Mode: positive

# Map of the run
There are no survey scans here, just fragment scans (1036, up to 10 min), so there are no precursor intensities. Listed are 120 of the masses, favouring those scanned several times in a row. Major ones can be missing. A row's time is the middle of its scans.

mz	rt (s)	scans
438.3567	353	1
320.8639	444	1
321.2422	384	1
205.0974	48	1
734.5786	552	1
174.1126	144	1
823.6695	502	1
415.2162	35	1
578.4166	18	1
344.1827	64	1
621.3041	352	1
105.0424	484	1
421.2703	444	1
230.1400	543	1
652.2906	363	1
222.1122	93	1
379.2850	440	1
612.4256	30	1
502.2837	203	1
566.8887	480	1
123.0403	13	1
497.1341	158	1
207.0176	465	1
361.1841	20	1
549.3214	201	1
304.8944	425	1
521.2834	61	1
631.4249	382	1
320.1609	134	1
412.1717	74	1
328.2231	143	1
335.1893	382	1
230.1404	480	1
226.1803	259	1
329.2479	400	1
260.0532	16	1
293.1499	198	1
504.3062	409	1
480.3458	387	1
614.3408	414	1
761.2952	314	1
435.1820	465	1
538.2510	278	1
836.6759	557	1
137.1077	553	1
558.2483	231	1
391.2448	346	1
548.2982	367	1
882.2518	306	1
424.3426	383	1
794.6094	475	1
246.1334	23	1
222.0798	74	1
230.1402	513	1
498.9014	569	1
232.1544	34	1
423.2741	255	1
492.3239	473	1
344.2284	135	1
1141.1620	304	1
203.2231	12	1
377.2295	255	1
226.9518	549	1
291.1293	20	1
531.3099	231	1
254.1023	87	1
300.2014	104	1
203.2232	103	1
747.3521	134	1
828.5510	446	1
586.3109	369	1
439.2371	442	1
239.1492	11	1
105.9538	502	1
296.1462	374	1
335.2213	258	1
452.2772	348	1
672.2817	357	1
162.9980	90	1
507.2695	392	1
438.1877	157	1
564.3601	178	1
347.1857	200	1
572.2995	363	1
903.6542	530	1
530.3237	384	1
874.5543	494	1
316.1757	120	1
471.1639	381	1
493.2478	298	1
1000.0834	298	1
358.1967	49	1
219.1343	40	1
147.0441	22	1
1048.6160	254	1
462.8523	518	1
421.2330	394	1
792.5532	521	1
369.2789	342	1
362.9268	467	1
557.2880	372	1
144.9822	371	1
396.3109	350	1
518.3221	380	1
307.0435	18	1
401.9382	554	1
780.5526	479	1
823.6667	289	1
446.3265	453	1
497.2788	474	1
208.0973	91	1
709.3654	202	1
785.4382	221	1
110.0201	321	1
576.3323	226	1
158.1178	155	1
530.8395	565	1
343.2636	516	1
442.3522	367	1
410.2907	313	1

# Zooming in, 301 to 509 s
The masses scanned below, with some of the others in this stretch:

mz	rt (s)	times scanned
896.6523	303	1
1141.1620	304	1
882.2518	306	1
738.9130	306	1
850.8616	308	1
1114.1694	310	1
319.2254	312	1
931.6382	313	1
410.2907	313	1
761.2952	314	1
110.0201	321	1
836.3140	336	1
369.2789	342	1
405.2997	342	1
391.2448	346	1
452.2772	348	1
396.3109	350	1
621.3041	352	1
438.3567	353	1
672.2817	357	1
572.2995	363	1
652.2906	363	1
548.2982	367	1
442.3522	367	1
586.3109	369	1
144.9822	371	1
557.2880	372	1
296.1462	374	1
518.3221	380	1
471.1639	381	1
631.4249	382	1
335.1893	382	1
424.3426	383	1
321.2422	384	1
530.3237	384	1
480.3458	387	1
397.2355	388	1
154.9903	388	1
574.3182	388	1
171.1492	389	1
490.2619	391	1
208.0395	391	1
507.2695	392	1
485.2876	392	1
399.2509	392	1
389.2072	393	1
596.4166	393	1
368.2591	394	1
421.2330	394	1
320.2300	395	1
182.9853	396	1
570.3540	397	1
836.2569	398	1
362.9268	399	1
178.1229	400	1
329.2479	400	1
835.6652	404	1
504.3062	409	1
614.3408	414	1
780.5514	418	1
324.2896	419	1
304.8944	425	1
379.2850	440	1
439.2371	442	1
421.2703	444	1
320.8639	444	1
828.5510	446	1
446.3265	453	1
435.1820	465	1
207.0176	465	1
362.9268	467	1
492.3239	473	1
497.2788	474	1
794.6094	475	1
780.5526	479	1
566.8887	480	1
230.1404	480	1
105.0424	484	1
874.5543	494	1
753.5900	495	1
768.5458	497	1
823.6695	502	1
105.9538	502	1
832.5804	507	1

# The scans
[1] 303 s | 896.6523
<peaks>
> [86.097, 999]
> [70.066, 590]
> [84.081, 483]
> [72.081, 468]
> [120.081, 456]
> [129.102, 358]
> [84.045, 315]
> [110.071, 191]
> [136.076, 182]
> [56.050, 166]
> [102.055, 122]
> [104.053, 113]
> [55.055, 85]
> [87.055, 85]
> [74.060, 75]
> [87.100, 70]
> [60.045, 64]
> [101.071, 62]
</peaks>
Fragments with one fitting formula: 136.076 C8H10NO+, 129.102 C6H13N2O+, 120.081 C8H10N+, 110.071 C5H8N3+, 102.055 C4H8NO2+, 101.071 C4H9N2O+, 87.055 C3H7N2O+, 86.097 C5H12N+, 84.081 C5H10N+, 84.045 C4H6NO+, 74.060 C3H8NO+, 72.081 C4H10N+, 70.066 C4H8N+, 60.045 C2H6NO+, 56.050 C3H6N+, 55.055 C4H7+. Often a marker: 136.076 (tyrosine immonium), 120.081 (phenylalanine immonium), 110.071 (histidine immonium); isomers are possible.

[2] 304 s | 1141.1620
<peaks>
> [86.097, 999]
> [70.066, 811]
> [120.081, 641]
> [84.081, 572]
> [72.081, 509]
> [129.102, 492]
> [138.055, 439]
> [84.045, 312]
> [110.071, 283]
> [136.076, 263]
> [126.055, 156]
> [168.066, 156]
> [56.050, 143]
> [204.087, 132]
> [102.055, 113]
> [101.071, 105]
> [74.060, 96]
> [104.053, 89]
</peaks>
Fragments with one fitting formula: 168.066 C8H10NO3+, 138.055 C7H8NO2+, 136.076 C8H10NO+, 129.102 C6H13N2O+, 126.055 C6H8NO2+, 120.081 C8H10N+, 110.071 C5H8N3+, 102.055 C4H8NO2+, 101.071 C4H9N2O+, 86.097 C5H12N+, 84.081 C5H10N+, 84.045 C4H6NO+, 74.060 C3H8NO+, 72.081 C4H10N+, 70.066 C4H8N+, 56.050 C3H6N+. Often a marker: 136.076 (tyrosine immonium), 120.081 (phenylalanine immonium), 110.071 (histidine immonium); isomers are possible.

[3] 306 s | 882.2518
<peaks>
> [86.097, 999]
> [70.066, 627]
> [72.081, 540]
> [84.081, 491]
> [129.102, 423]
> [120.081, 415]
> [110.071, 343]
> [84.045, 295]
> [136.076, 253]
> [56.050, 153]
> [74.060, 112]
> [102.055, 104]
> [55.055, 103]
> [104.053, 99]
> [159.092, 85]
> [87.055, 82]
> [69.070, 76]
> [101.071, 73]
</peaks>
Fragments with one fitting formula: 159.092 C10H11N2+, 136.076 C8H10NO+, 129.102 C6H13N2O+, 120.081 C8H10N+, 110.071 C5H8N3+, 102.055 C4H8NO2+, 101.071 C4H9N2O+, 87.055 C3H7N2O+, 86.097 C5H12N+, 84.081 C5H10N+, 84.045 C4H6NO+, 74.060 C3H8NO+, 72.081 C4H10N+, 70.066 C4H8N+, 69.070 C5H9+, 56.050 C3H6N+, 55.055 C4H7+. Often a marker: 136.076 (tyrosine immonium), 120.081 (phenylalanine immonium), 110.071 (histidine immonium); isomers are possible.

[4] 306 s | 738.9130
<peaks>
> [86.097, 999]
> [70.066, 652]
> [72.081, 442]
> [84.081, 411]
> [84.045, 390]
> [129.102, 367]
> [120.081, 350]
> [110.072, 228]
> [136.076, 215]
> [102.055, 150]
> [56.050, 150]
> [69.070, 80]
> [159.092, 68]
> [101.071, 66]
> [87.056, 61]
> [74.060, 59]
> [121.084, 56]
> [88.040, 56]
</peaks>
Fragments with one fitting formula: 159.092 C10H11N2+, 136.076 C8H10NO+, 129.102 C6H13N2O+, 120.081 C8H10N+, 110.072 C5H8N3+, 102.055 C4H8NO2+, 101.071 C4H9N2O+, 88.040 C3H6NO2+, 87.056 C3H7N2O+, 86.097 C5H12N+, 84.081 C5H10N+, 84.045 C4H6NO+, 74.060 C3H8NO+, 72.081 C4H10N+, 70.066 C4H8N+, 69.070 C5H9+, 56.050 C3H6N+. Often a marker: 136.076 (tyrosine immonium), 120.081 (phenylalanine immonium), 110.072 (histidine immonium); isomers are possible.

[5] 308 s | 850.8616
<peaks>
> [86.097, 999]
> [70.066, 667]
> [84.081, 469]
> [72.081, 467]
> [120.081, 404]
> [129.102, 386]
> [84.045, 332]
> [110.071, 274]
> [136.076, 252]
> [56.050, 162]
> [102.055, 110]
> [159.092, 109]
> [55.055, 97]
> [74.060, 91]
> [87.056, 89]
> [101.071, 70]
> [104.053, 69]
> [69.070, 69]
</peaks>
Fragments with one fitting formula: 159.092 C10H11N2+, 136.076 C8H10NO+, 129.102 C6H13N2O+, 120.081 C8H10N+, 110.071 C5H8N3+, 102.055 C4H8NO2+, 101.071 C4H9N2O+, 87.056 C3H7N2O+, 86.097 C5H12N+, 84.081 C5H10N+, 84.045 C4H6NO+, 74.060 C3H8NO+, 72.081 C4H10N+, 70.066 C4H8N+, 69.070 C5H9+, 56.050 C3H6N+, 55.055 C4H7+. Often a marker: 136.076 (tyrosine immonium), 120.081 (phenylalanine immonium), 110.071 (histidine immonium); isomers are possible.

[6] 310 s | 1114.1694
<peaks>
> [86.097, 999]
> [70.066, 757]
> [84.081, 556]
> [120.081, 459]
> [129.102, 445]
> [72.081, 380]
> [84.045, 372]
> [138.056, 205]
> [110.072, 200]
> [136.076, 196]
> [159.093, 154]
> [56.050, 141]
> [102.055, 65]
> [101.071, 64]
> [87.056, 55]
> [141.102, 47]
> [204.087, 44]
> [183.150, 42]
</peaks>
Fragments with one fitting formula: 159.093 C10H11N2+, 138.056 C7H8NO2+, 136.076 C8H10NO+, 129.102 C6H13N2O+, 120.081 C8H10N+, 102.055 C4H8NO2+, 101.071 C4H9N2O+, 87.056 C3H7N2O+, 86.097 C5H12N+, 84.081 C5H10N+, 84.045 C4H6NO+, 72.081 C4H10N+, 70.066 C4H8N+, 56.050 C3H6N+. Often a marker: 159.093 (tryptophan immonium), 136.076 (tyrosine immonium), 120.081 (phenylalanine immonium); isomers are possible.

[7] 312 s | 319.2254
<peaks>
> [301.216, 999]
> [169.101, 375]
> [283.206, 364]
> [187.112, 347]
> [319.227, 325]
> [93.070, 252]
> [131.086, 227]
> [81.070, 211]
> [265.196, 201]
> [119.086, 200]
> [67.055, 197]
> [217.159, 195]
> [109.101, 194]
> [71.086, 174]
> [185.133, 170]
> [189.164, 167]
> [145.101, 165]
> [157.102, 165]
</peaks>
Ion formula C20H31O3+; adduct and structure open. This scan alone may not settle the call.
Peak formulas, by exact mass:
m/z 67.055 C5H7+
m/z 71.086 C5H11+
m/z 81.070 C6H9+
m/z 93.070 C7H9+
m/z 109.101 C8H13+
m/z 119.086 C9H11+
m/z 131.086 C10H11+ (C10H20O3 lost)
m/z 145.101 C11H13+ (C9H18O3 lost)
m/z 157.102 C12H13+ (C8H18O3 lost)
m/z 169.101 C13H13+
m/z 185.133 C14H17+ (C6H14O3 lost)
m/z 187.112 C13H15O+ (C7H16O2 lost)
m/z 189.164 C14H21+ (C6H10O3 lost)
m/z 217.159 C15H21O+ (C5H10O2 lost)
m/z 265.196 C20H25+ (3 H2O lost)
m/z 283.206 C20H27O+ (2 H2O lost)
m/z 301.216 C20H29O2+ (H2O lost)
m/z 319.227 precursor

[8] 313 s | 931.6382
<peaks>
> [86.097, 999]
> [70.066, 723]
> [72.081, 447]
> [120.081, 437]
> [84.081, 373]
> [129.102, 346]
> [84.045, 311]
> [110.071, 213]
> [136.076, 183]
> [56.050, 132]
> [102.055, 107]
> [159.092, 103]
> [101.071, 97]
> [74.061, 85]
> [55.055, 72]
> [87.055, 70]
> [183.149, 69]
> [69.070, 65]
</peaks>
Fragments with one fitting formula: 159.092 C10H11N2+, 136.076 C8H10NO+, 129.102 C6H13N2O+, 120.081 C8H10N+, 110.071 C5H8N3+, 102.055 C4H8NO2+, 101.071 C4H9N2O+, 87.055 C3H7N2O+, 86.097 C5H12N+, 84.081 C5H10N+, 84.045 C4H6NO+, 74.061 C3H8NO+, 72.081 C4H10N+, 70.066 C4H8N+, 69.070 C5H9+, 56.050 C3H6N+, 55.055 C4H7+. Often a marker: 136.076 (tyrosine immonium), 120.081 (phenylalanine immonium), 110.071 (histidine immonium); isomers are possible.

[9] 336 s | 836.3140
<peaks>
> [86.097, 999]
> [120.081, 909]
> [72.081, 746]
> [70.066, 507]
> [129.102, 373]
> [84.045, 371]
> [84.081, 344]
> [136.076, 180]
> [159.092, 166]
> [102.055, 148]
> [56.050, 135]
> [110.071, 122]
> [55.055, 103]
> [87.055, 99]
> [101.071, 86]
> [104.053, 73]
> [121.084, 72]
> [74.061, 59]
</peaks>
Fragments with one fitting formula: 159.092 C10H11N2+, 136.076 C8H10NO+, 129.102 C6H13N2O+, 120.081 C8H10N+, 110.071 C5H8N3+, 102.055 C4H8NO2+, 101.071 C4H9N2O+, 87.055 C3H7N2O+, 86.097 C5H12N+, 84.081 C5H10N+, 84.045 C4H6NO+, 74.061 C3H8NO+, 72.081 C4H10N+, 70.066 C4H8N+, 56.050 C3H6N+, 55.055 C4H7+. Often a marker: 159.092 (tryptophan immonium), 136.076 (tyrosine immonium), 120.081 (phenylalanine immonium); isomers are possible.

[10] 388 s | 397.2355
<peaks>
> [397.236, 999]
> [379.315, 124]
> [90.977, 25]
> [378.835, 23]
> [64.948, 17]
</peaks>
Ion formula C23H34NaO4+; adduct and structure open. This ion alone may not settle the call.

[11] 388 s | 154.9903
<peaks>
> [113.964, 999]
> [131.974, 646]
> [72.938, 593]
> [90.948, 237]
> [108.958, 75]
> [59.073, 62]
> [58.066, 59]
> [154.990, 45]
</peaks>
Likely inorganic or metal-containing ion.

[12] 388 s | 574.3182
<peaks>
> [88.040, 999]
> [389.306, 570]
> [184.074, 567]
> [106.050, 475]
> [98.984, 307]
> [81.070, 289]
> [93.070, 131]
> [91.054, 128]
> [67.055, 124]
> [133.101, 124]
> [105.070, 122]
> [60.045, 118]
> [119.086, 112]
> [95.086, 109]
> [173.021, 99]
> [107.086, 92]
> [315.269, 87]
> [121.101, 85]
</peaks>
Fragments with one fitting formula: 133.101 C10H13+, 121.101 C9H13+, 119.086 C9H11+, 107.086 C8H11+, 106.050 C3H8NO3+, 105.070 C8H9+, 95.086 C7H11+, 93.070 C7H9+, 91.054 C7H7+, 88.040 C3H6NO2+, 81.070 C6H9+, 67.055 C5H7+, 60.045 C2H6NO+.

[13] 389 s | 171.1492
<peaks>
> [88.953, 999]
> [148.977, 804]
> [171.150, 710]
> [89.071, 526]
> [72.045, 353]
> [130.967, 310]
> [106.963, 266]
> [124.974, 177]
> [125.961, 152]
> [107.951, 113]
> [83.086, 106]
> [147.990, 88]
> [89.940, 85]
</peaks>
C9H19N2O+; most likely C9H18N2O as [M+H]+. No structure assigned. Some main peaks are unassigned, so the spectrum may be mixed.

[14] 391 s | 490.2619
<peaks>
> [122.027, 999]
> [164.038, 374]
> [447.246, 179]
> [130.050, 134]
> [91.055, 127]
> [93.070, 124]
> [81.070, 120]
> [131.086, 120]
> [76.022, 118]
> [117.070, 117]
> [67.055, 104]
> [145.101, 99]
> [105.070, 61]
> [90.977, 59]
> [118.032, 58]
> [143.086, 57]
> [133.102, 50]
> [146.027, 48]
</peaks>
Tentative formulas, best first: C27H40NO5S+ 0.83. Under C27H40NO5S+: assigned ions: 164.038 C5H10NO3S+, 146.027 C5H8NO2S+, 145.101 C11H13+, 143.086 C11H11+, 133.102 C10H13+, 131.086 C10H11+, 130.050 C5H8NO3+, 122.027 C3H8NO2S+, 118.032 C4H8NOS+, 117.070 C9H9+, 105.070 C8H9+, 93.070 C7H9+, 91.055 C7H7+, 81.070 C6H9+, 76.022 C2H6NS+, 67.055 C5H7+.

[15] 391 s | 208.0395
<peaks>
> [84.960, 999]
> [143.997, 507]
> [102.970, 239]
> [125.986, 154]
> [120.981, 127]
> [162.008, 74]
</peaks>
Likely calcium adduct ion: CaC7H10N3O2+.

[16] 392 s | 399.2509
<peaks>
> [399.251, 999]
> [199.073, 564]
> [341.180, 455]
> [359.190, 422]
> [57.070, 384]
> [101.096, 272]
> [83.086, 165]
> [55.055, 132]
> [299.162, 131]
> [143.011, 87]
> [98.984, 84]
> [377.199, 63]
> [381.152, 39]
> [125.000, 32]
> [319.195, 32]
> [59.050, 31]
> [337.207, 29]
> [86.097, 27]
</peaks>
[M+H]+ of C18H39O7P; best candidate, uncertain: Tri(butoxyethyl)phosphate, CCCCOCCOP(=O)(OCCOCCCC)OCCOCCCC.
Candidates for C18H39O7P [M+H]+, with the chance of each:
Tri(butoxyethyl)phosphate, CCCCOCCOP(=O)(OCCOCCCC)OCCOCCCC (63%)
tris(2-butan-2-yloxyethyl) phosphate, CCC(C)OCCOP(=O)(OCCOC(C)CC)OCCOC(C)CC (5%)
tris[2-(2-methylpropoxy)ethyl] phosphate, CC(C)COCCOP(=O)(OCCOCC(C)C)OCCOCC(C)C (5%)
not listed (27%)
Peak formulas, by exact mass:
m/z 55.055 C4H7+
m/z 57.070 C4H9+
m/z 59.050 C3H7O+
m/z 83.086 C6H11+
m/z 98.984 H4O4P+
m/z 101.096 C6H13O+
m/z 125.000 C2H6O4P+
m/z 143.011 C2H8O5P+
m/z 199.073 C6H16O5P+
m/z 299.162 C12H28O6P+ (C6H12O lost)
m/z 399.251 precursor

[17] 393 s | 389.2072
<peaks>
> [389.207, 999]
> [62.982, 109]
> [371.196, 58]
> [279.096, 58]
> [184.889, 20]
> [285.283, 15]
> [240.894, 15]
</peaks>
Ion formula probably C21H29N2O5+. This ion alone may not settle the call.

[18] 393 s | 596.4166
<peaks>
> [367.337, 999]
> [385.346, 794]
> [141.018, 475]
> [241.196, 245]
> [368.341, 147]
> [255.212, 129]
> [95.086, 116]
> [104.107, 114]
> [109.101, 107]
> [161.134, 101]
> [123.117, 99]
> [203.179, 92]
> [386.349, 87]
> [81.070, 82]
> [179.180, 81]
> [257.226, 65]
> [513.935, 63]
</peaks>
Ion formula probably C33H58NO8+.
Peak formulas, by exact mass:
m/z 81.070 C6H9+
m/z 95.086 C7H11+
m/z 109.101 C8H13+
m/z 123.117 C9H15+
m/z 141.018 C6H5O4+
m/z 161.134 C12H17+
m/z 179.180 C13H23+
m/z 203.179 C15H23+
m/z 241.196 C18H25+
m/z 255.212 C19H27+
m/z 257.226 C19H29+
m/z 367.337 C27H43+
m/z 385.346 C27H45O+

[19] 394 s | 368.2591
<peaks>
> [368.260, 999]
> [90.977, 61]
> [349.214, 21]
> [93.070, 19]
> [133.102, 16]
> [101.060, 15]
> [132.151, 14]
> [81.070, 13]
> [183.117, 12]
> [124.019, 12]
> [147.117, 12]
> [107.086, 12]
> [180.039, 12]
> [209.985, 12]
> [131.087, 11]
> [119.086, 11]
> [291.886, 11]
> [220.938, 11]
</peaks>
Fragments with one fitting formula: 147.117 C11H15+, 133.102 C10H13+, 119.086 C9H11+, 107.086 C8H11+, 101.060 C5H9O2+, 93.070 C7H9+, 81.070 C6H9+.

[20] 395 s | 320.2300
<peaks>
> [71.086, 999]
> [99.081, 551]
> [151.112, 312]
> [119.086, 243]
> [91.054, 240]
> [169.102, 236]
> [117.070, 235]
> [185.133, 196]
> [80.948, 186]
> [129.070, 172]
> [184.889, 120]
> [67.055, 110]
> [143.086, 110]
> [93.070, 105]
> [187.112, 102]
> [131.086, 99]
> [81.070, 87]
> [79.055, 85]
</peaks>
Ion formula probably C20H31O3+. What was isolated is the M+1 isotope of that ion.

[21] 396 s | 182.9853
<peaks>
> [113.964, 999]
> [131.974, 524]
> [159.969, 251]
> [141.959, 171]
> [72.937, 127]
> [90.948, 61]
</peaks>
Likely inorganic or metal-containing ion.

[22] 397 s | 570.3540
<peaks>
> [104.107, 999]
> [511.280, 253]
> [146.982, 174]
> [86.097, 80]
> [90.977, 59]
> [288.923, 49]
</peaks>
Tentatively the lipid LPC 20:2 (C28H54NO7P, [M+Na]+).
Peak formulas, by exact mass:
m/z 86.097 C5H12N+
m/z 104.107 C5H14NO+
m/z 146.982 C2H5NaO4P+
m/z 511.280 C25H45NaO7P+ (C3H9N lost)

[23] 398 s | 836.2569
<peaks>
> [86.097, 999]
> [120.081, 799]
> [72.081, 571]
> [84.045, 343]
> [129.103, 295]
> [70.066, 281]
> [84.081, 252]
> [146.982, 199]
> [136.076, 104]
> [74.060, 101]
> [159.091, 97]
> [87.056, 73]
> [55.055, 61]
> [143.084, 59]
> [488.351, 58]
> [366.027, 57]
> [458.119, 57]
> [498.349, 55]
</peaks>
Fragments with one fitting formula: 159.091 C10H11N2+, 136.076 C8H10NO+, 129.103 C6H13N2O+, 120.081 C8H10N+, 87.056 C3H7N2O+, 86.097 C5H12N+, 84.081 C5H10N+, 84.045 C4H6NO+, 74.060 C3H8NO+, 72.081 C4H10N+, 70.066 C4H8N+, 55.055 C4H7+. Often a marker: 120.081 (phenylalanine immonium), 86.097 (leucine or isoleucine immonium), 84.081 (lysine or pipecolate immonium); isomers are possible.

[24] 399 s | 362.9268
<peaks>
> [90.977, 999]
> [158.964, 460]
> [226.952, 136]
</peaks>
Likely salt cluster ion.

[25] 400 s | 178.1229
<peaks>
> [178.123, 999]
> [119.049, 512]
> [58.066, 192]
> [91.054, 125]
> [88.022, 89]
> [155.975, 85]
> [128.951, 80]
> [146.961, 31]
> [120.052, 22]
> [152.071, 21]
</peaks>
Ion formula C11H16NO+; adduct and structure open. This scan alone may not settle the call.
Candidates for C11H16NO [M]+, with the chance of each:
(2-formylphenyl)methyl-trimethylazanium, C[N+](C)(C)Cc1ccccc1C=O (25%)
trimethyl(phenacyl)azanium, C[N+](C)(C)CC(=O)c1ccccc1 (15%)
(3-formylphenyl)methyl-trimethylazanium, C[N+](C)(C)Cc1cccc(C=O)c1 (9%)
(4-formylphenyl)methyl-trimethylazanium, C[N+](C)(C)Cc1ccc(C=O)cc1 (6%)
not listed (45%)
Peak formulas, by exact mass:
m/z 58.066 C3H8N+ (C8H8O lost)
m/z 91.054 C7H7+ (C4H9NO lost)
m/z 119.049 C8H7O+ (C3H9N lost)
m/z 178.123 precursor

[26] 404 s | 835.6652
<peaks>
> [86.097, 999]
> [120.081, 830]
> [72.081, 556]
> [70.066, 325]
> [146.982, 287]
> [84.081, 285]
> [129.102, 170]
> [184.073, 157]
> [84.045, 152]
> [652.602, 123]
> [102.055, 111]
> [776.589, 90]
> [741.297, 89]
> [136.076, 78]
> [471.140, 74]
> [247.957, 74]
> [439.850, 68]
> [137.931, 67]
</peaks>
C47H93N2NaO6P+; most likely C47H93N2O6P as [M+Na]+. No structure assigned. This scan alone may not settle the call.
Peak formulas, by exact mass:
m/z 70.066 C4H8N+
m/z 72.081 C4H10N+
m/z 84.045 C4H6NO+
m/z 84.081 C5H10N+
m/z 86.097 C5H12N+
m/z 102.055 C4H8NO2+
m/z 120.081 C8H10N+
m/z 129.102 C6H13N2O+
m/z 136.076 C8H10NO+
m/z 146.982 C2H5NaO4P+

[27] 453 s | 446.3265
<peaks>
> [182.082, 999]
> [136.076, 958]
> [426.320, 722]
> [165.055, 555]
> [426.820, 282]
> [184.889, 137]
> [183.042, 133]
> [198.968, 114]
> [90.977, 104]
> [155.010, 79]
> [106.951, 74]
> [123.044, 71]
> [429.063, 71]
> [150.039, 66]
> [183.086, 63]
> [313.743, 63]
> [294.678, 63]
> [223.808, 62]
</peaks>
Ion formula C27H44NO4+; adduct and structure open. This scan alone may not settle the call.
Peak formulas, by exact mass:
m/z 123.044 C7H7O2+
m/z 136.076 C8H10NO+
m/z 165.055 C9H9O3+
m/z 182.082 C9H12NO3+

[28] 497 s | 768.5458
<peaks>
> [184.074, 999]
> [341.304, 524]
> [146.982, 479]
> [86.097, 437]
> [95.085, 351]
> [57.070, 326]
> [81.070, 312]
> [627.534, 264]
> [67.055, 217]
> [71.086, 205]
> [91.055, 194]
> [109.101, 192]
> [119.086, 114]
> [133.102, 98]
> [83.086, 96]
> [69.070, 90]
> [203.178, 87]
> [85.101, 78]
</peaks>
Fragments with one fitting formula: 133.102 C10H13+, 119.086 C9H11+, 109.101 C8H13+, 95.085 C7H11+, 91.055 C7H7+, 86.097 C5H12N+, 85.101 C6H13+, 83.086 C6H11+, 81.070 C6H9+, 71.086 C5H11+, 69.070 C5H9+, 67.055 C5H7+, 57.070 C4H9+. Often a marker: 91.055 (benzyl or tropylium); isomers are possible.

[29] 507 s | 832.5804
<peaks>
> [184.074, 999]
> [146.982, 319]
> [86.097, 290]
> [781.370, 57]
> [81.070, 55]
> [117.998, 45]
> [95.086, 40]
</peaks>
Ion formula probably C46H84NNaO8P+.
Peak formulas, by exact mass:
m/z 81.070 C6H9+
m/z 86.097 C5H12N+
m/z 95.086 C7H11+
m/z 146.982 C2H5NaO4P+

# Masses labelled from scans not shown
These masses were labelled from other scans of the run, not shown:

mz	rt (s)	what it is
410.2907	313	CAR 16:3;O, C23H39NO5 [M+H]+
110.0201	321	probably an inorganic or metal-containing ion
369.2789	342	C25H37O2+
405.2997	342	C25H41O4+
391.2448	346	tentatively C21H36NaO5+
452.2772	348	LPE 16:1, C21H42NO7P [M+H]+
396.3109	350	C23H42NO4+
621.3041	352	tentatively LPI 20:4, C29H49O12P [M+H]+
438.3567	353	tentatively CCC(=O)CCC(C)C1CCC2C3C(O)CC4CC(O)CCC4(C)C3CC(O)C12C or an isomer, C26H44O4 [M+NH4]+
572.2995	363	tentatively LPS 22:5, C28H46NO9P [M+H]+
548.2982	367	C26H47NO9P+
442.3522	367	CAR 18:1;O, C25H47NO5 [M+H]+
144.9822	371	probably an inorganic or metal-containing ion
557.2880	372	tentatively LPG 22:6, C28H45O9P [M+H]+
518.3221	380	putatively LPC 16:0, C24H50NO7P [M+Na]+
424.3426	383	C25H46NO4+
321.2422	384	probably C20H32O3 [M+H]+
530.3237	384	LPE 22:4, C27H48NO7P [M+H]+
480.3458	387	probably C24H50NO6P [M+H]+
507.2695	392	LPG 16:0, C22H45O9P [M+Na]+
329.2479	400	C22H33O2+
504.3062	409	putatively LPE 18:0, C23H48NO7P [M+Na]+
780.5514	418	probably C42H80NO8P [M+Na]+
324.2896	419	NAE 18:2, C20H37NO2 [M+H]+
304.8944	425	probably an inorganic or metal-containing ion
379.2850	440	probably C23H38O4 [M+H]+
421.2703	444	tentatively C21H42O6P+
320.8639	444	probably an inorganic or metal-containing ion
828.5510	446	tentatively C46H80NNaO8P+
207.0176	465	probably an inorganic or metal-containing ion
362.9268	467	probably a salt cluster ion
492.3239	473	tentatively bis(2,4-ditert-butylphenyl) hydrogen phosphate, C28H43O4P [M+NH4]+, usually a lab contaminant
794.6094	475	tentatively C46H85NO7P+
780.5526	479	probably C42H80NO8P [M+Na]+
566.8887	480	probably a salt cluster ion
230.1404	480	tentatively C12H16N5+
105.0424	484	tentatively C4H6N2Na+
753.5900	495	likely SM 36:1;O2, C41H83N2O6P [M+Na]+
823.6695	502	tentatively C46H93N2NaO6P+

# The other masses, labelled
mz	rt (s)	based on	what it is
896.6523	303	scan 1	unassigned
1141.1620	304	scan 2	unassigned
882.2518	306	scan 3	unassigned
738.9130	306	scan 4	unassigned
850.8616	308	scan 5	unassigned
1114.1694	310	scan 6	unassigned
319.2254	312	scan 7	probably C20H31O3+
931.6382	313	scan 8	unassigned
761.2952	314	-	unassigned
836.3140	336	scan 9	unassigned
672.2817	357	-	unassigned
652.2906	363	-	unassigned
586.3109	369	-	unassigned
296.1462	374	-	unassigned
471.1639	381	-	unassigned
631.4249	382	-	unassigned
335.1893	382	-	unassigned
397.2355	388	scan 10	probably C23H34NaO4+
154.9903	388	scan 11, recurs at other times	probably an inorganic or metal-containing ion (perhaps background, or a peak's tail)
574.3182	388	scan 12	unassigned
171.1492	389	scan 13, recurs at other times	probably C9H18N2O [M+H]+ (the spectrum may be mixed) (perhaps background, or a peak's tail)
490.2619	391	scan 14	unassigned
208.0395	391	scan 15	probably a calcium adduct ion
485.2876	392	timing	probably [M+H]+ of the molecule that gives 507.2695 (LPG 16:0)
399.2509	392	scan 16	tentatively Tri(butoxyethyl)phosphate, C18H39O7P [M+H]+, usually a lab contaminant
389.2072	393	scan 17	tentatively C21H29N2O5+
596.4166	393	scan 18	tentatively C33H58NO8+
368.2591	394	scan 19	unassigned
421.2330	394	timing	probably [M+Na]+ of the molecule that gives 399.2509 (tentatively Tri(butoxyethyl)phosphate), usually a lab contaminant
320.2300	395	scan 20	perhaps an isotope peak of C20H31O3+
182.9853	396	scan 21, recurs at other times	probably an inorganic or metal-containing ion (perhaps background, or a peak's tail)
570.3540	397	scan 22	tentatively LPC 20:2, C28H54NO7P [M+Na]+
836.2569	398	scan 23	unassigned
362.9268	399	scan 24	probably a salt cluster ion
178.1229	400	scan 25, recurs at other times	probably C11H16NO+ (perhaps background, or a peak's tail)
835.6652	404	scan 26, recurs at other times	probably C47H93N2O6P [M+Na]+ (perhaps background, or a peak's tail)
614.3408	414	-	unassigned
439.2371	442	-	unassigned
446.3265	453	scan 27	probably C27H44NO4+
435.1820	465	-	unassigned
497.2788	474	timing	probably [M+Na]+ of the molecule that gives 492.3239 (C28H43O4P), usually a lab contaminant
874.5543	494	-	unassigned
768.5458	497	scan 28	unassigned
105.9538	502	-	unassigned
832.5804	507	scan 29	tentatively C46H84NNaO8P+

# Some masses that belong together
- At 392 s, 2 masses probably come from one molecule, LPG 16:0 (C22H45O9P): 507.2695 [M+Na]+ and 485.2876 [M+H]+.
- At 392 s, 2 masses probably come from one molecule, tentatively Tri(butoxyethyl)phosphate (C18H39O7P), usually a lab contaminant: 399.2509 [M+H]+ and 421.2330 [M+Na]+.
- At 473 s, 2 masses probably come from one molecule, tentatively bis(2,4-ditert-butylphenyl) hydrogen phosphate (C28H43O4P), usually a lab contaminant: 492.3239 [M+NH4]+ and 497.2788 [M+Na]+.